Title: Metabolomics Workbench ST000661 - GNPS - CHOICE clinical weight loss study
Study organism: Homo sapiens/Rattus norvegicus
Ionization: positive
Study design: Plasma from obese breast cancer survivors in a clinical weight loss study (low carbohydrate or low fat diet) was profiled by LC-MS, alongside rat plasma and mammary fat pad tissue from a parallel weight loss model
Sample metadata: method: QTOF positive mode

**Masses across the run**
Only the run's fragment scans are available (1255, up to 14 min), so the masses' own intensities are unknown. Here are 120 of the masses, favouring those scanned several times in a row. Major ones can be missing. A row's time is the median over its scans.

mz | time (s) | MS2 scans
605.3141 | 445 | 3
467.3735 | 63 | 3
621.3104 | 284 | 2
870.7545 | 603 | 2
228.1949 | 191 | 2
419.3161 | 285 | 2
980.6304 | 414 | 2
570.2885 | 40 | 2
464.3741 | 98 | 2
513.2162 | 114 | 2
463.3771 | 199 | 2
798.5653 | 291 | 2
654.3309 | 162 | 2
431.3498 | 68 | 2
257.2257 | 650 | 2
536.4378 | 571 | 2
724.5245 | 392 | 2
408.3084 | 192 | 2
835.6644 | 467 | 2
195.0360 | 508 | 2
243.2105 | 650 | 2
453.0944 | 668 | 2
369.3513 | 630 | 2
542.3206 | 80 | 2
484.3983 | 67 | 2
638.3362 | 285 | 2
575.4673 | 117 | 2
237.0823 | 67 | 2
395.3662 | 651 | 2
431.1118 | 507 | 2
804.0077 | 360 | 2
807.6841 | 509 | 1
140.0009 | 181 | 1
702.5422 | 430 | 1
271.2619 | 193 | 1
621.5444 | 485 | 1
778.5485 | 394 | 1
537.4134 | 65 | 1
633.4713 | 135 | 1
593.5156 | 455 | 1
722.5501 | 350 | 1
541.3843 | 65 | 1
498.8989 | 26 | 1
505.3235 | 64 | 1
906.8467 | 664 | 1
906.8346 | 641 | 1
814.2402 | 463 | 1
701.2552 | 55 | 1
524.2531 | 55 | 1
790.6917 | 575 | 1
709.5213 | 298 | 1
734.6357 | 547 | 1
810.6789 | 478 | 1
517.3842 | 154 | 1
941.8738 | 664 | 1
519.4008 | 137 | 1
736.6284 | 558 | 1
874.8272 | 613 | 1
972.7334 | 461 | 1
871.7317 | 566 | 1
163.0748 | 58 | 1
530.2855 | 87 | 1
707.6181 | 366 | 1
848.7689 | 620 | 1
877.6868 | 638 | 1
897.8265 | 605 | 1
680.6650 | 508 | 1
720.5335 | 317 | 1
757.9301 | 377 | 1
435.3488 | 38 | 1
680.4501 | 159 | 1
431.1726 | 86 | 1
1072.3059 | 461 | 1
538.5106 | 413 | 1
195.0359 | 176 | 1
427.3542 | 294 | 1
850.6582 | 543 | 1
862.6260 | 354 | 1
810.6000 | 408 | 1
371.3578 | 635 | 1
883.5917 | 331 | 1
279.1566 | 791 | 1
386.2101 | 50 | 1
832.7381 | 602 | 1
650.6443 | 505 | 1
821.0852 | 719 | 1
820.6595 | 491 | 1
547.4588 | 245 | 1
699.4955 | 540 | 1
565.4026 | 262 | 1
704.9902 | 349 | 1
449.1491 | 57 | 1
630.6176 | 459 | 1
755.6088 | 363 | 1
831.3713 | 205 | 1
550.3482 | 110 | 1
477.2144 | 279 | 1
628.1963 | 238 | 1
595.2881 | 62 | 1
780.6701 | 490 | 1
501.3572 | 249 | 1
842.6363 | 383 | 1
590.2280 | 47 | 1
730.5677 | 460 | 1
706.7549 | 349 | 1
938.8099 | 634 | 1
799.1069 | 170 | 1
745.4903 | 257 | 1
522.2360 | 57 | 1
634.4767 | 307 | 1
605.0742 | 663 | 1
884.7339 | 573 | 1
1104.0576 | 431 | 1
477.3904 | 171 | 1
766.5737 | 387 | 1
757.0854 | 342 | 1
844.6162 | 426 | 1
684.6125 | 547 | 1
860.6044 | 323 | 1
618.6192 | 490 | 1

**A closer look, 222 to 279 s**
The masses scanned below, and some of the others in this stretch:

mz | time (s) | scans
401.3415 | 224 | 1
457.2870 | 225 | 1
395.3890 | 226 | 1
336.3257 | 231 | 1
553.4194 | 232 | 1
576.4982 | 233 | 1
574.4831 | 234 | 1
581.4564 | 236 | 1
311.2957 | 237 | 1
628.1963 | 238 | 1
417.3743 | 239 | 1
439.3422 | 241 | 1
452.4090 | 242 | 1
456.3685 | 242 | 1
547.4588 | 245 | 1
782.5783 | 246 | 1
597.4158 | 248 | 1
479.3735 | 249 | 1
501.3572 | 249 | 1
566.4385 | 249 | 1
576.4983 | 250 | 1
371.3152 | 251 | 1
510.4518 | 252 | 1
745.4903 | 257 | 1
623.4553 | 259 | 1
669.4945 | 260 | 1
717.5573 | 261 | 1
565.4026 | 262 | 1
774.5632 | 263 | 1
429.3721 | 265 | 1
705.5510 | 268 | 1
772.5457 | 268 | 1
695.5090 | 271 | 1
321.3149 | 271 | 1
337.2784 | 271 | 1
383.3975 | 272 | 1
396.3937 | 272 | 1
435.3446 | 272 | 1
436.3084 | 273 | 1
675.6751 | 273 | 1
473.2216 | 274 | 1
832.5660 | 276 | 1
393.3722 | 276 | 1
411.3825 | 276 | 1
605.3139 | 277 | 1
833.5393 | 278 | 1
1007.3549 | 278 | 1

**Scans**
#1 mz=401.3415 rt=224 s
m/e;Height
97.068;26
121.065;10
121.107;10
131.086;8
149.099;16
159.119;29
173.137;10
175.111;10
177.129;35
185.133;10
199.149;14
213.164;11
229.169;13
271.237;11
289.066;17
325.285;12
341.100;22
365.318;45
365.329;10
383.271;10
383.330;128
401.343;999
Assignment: C27H45O2+; most likely C27H44O2 as [M+H]+. No structure assigned.

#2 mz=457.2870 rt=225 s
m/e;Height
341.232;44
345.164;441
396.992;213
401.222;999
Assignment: Best ion formula, uncertain: C28H42O3P+. A better scan would help confirm this.

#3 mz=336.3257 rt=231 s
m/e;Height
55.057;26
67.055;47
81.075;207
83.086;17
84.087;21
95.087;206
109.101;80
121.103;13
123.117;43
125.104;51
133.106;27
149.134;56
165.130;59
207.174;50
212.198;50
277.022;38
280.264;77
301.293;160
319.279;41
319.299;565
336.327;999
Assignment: C22H42NO+; most likely C22H41NO as [M+H]+. No structure assigned. (p = 0.73).
Peak formulas, by exact mass: 67.055 C5H7+; 109.101 C8H13+; 123.117 C9H15+; 207.174 C14H23O+; 280.264 C18H34NO+; 319.299 C22H39O+; 336.327 precursor

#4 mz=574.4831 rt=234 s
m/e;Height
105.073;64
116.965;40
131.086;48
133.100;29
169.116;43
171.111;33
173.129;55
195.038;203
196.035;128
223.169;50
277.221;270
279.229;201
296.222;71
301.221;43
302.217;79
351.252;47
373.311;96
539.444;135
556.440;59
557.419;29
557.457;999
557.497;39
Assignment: Best ion formula, uncertain: C36H64NO4+. (p = 0.83).
Peak formulas, by exact mass: 131.086 C10H11+; 223.169 C14H23O2+; 296.222 C17H30NO3+; 351.252 C21H35O4+; 373.311 C25H41O2+; 539.444 C36H59O3+; 557.457 C36H61O4+

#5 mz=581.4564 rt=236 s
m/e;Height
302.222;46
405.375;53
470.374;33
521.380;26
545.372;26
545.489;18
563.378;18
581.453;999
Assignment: Best ion formula, uncertain: C36H62NaO4+. This ion alone may not settle the call. (p = 0.77).
Peak formulas, by exact mass: 405.375 C27H49O2+; 581.453 precursor

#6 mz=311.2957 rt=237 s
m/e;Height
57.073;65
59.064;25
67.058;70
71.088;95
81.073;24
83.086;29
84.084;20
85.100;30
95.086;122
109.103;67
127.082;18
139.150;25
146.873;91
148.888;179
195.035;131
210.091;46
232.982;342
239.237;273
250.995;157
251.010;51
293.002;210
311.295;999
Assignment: Ion formula C20H39O2+; adduct and structure open. A better scan would help confirm this.

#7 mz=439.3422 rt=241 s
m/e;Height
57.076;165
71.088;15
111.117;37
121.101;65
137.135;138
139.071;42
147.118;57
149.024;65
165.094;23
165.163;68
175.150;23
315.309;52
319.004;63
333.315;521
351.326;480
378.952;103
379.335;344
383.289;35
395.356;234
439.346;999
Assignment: By mass alone: 165.163 C12H21+, 121.101 C9H13+, 111.117 C8H15+.

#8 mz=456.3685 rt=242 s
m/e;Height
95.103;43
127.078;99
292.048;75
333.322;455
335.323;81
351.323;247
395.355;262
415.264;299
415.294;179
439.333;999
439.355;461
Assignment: Ion formula C26H50NO5+; adduct and structure open. A better scan would help confirm this.

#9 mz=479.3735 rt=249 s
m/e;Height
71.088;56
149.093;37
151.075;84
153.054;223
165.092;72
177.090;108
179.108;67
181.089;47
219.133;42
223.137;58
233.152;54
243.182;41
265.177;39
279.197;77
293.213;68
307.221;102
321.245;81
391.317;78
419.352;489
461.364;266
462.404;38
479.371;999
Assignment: C29H51O5+; most likely C29H50O5 as [M+H]+. No structure assigned. A better scan would help confirm this. (p = 0.86).
Peak formulas, by exact mass: 151.075 C9H11O2+; 153.054 C8H9O3+; 165.092 C10H13O2+; 177.090 C11H13O2+; 419.352 C27H47O3+; 461.364 C29H49O4+; 479.371 precursor

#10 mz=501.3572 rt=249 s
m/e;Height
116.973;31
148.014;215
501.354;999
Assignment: Elutes with scan 9, and the two masses fit one molecule, C29H50O5, as [M+H]+ there and [M+Na]+ here. That would make the ion C29H50NaO5+.
Peak formulas, by exact mass: 148.014 C6H5NaO3+•; 501.354 precursor

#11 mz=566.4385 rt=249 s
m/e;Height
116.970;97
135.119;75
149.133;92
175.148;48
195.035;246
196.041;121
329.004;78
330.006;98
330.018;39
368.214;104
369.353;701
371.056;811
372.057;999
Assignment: Best ion formula, uncertain: C33H60NO6+. A better scan would help confirm this. Much of the strong signal is not assigned to this ion.

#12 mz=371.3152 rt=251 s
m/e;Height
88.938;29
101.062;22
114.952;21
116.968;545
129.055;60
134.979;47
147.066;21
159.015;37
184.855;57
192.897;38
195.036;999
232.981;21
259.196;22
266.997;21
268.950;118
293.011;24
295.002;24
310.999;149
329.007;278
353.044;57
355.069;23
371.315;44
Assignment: Ion formula C22H43O4+; adduct and structure open. A better scan would help confirm this. Much of the strong signal is not assigned to this ion.

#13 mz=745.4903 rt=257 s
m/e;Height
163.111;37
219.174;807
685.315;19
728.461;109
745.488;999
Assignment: Tentatively CC(C)(C)c1cc(Cn2c(=O)n(Cc3cc(C(C)(C)C)c(O)c(C(C)(C)C)c3)c(=O)n(Cc3cc(C(C)(C)C)c(O)c(C(C)(C)C)c3)c2=O)ccc1O (C44H61N3O6, [M+NH4]+). (p = 0.66). Likely class: Benzene and substituted derivatives.
Chance of each structure for C44H61N3O6 [M+NH4]+: CC(C)(C)c1cc(Cn2c(=O)n(Cc3cc(C(C)(C)C)c(O)c(C(C)(C)C)c3)c(=O)n(Cc3cc(C(C)(C)C)c(O)c(C(C)(C)C)c3)c2=O)ccc1O: 66%; not listed: 34%
Peak formulas, by exact mass: 163.111 C11H15O+; 219.174 C15H23O+; 728.461 C44H62N3O6+; 745.488 precursor

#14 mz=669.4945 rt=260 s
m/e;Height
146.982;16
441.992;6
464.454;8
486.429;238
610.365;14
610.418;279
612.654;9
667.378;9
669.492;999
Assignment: Best ion formula, uncertain: C35H71N2NaO6P+. A better scan would help confirm this.

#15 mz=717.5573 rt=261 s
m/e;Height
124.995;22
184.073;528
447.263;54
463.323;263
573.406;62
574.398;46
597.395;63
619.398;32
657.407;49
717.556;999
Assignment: C39H78N2O7P+; most likely C39H77N2O7P as [M+H]+. No structure assigned. A better scan would help confirm this. (p = 0.82).
Peak formulas, by exact mass: 184.073 C5H15NO4P+; 447.263 C21H40N2O6P+; 717.556 precursor

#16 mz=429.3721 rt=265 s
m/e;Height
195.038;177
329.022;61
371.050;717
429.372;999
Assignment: Ion formula C29H49O2+; adduct and structure open. A better scan would help confirm this.

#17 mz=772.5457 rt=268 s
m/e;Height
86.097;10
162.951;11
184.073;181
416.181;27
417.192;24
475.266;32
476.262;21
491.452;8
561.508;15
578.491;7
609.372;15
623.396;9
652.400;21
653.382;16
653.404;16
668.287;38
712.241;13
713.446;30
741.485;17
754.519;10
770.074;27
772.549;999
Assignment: Best ion formula, uncertain: C42H79NO9P+. A better scan would help confirm this.

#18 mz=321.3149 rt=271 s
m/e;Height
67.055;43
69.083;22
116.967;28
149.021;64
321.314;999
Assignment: Best ion formula, uncertain: C22H41O+. A better scan would help confirm this.

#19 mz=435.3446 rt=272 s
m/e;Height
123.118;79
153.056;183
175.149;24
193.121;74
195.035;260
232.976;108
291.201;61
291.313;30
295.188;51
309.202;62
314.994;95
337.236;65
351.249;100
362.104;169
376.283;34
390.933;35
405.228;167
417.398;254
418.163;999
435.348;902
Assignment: Best ion formula, uncertain: C27H47O4+. A better scan would help confirm this. Much of the strong signal is not assigned to this ion.

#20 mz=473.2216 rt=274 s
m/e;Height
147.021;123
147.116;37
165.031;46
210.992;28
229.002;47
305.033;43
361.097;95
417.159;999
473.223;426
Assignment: Precursor loses C4H8 to 417.159. Tentative formulas, best first: C23H39O6P2+ 0.36.

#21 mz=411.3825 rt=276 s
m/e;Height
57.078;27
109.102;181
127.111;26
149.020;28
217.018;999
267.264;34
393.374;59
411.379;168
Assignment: Best ion formula, uncertain: C26H51O3+. This ion alone may not settle the call. Much of the strong signal is not assigned to this ion.

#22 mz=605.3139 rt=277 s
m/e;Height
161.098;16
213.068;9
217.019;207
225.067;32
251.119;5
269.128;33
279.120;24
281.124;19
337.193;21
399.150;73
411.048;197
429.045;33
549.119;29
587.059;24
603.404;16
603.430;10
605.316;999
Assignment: Tentatively Bis (2,4-di-tert-butylphenyl) pentaerythritol diphosphite, CC(C)(C)c1ccc(OP2OCC3(CO2)COP(Oc2ccc(C(C)(C)C)cc2C(C)(C)C)OC3)c(C(C)(C)C)c1 (C33H50O6P2, [M+H]+).

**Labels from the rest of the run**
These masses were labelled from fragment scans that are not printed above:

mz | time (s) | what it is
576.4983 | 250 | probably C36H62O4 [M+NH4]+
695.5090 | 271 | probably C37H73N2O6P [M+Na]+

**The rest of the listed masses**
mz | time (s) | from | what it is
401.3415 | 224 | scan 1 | probably C27H44O2 [M+H]+
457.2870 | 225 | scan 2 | tentatively C28H42O3P+
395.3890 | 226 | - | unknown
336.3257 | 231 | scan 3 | probably C22H41NO [M+H]+
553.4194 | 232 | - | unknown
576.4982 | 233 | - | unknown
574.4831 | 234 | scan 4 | tentatively C36H64NO4+
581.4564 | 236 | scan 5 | tentatively C36H62NaO4+
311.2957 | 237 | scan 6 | probably C20H39O2+
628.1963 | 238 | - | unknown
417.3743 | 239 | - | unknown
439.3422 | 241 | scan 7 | unknown
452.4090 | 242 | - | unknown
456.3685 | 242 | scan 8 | probably C26H50NO5+
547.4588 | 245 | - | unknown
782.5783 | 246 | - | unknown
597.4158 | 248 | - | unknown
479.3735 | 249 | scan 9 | probably C29H50O5 [M+H]+
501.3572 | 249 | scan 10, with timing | probably [M+Na]+ of the molecule that gives 479.3735 (C29H50O5)
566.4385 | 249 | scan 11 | tentatively C33H60NO6+ (the spectrum may be mixed)
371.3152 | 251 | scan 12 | probably C22H43O4+ (the spectrum may be mixed)
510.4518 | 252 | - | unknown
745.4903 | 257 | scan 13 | tentatively CC(C)(C)c1cc(Cn2c(=O)n(Cc3cc(C(C)(C)C)c(O)c(C(C)(C)C)c3)c(=O)n(Cc3cc(C(C)(C)C)c(O)c(C(C)(C)C)c3)c2=O)ccc1O, C44H61N3O6 [M+NH4]+, usually a lab contaminant
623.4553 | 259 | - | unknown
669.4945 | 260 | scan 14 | tentatively C35H71N2NaO6P+
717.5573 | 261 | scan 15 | probably C39H77N2O7P [M+H]+
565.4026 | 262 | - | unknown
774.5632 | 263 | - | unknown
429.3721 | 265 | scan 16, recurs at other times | probably C29H49O2+ (perhaps background, or a peak's tail)
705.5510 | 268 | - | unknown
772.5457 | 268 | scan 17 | tentatively C42H79NO9P+
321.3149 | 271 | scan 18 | tentatively C22H41O+
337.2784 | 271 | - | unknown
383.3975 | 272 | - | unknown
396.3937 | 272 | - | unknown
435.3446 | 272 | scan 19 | tentatively C27H47O4+ (the spectrum may be mixed)
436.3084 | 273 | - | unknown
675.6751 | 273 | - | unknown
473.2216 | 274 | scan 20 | unknown
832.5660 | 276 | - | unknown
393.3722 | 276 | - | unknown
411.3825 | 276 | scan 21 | tentatively C26H51O3+ (the spectrum may be mixed)
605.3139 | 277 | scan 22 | tentatively Bis (2,4-di-tert-butylphenyl) pentaerythritol diphosphite, C33H50O6P2 [M+H]+, usually a lab contaminant
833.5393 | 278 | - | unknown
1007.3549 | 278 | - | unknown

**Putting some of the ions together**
- At 249 s, 2 masses probably come from one molecule, C29H50O5: 479.3735 [M+H]+ and 501.3572 [M+Na]+.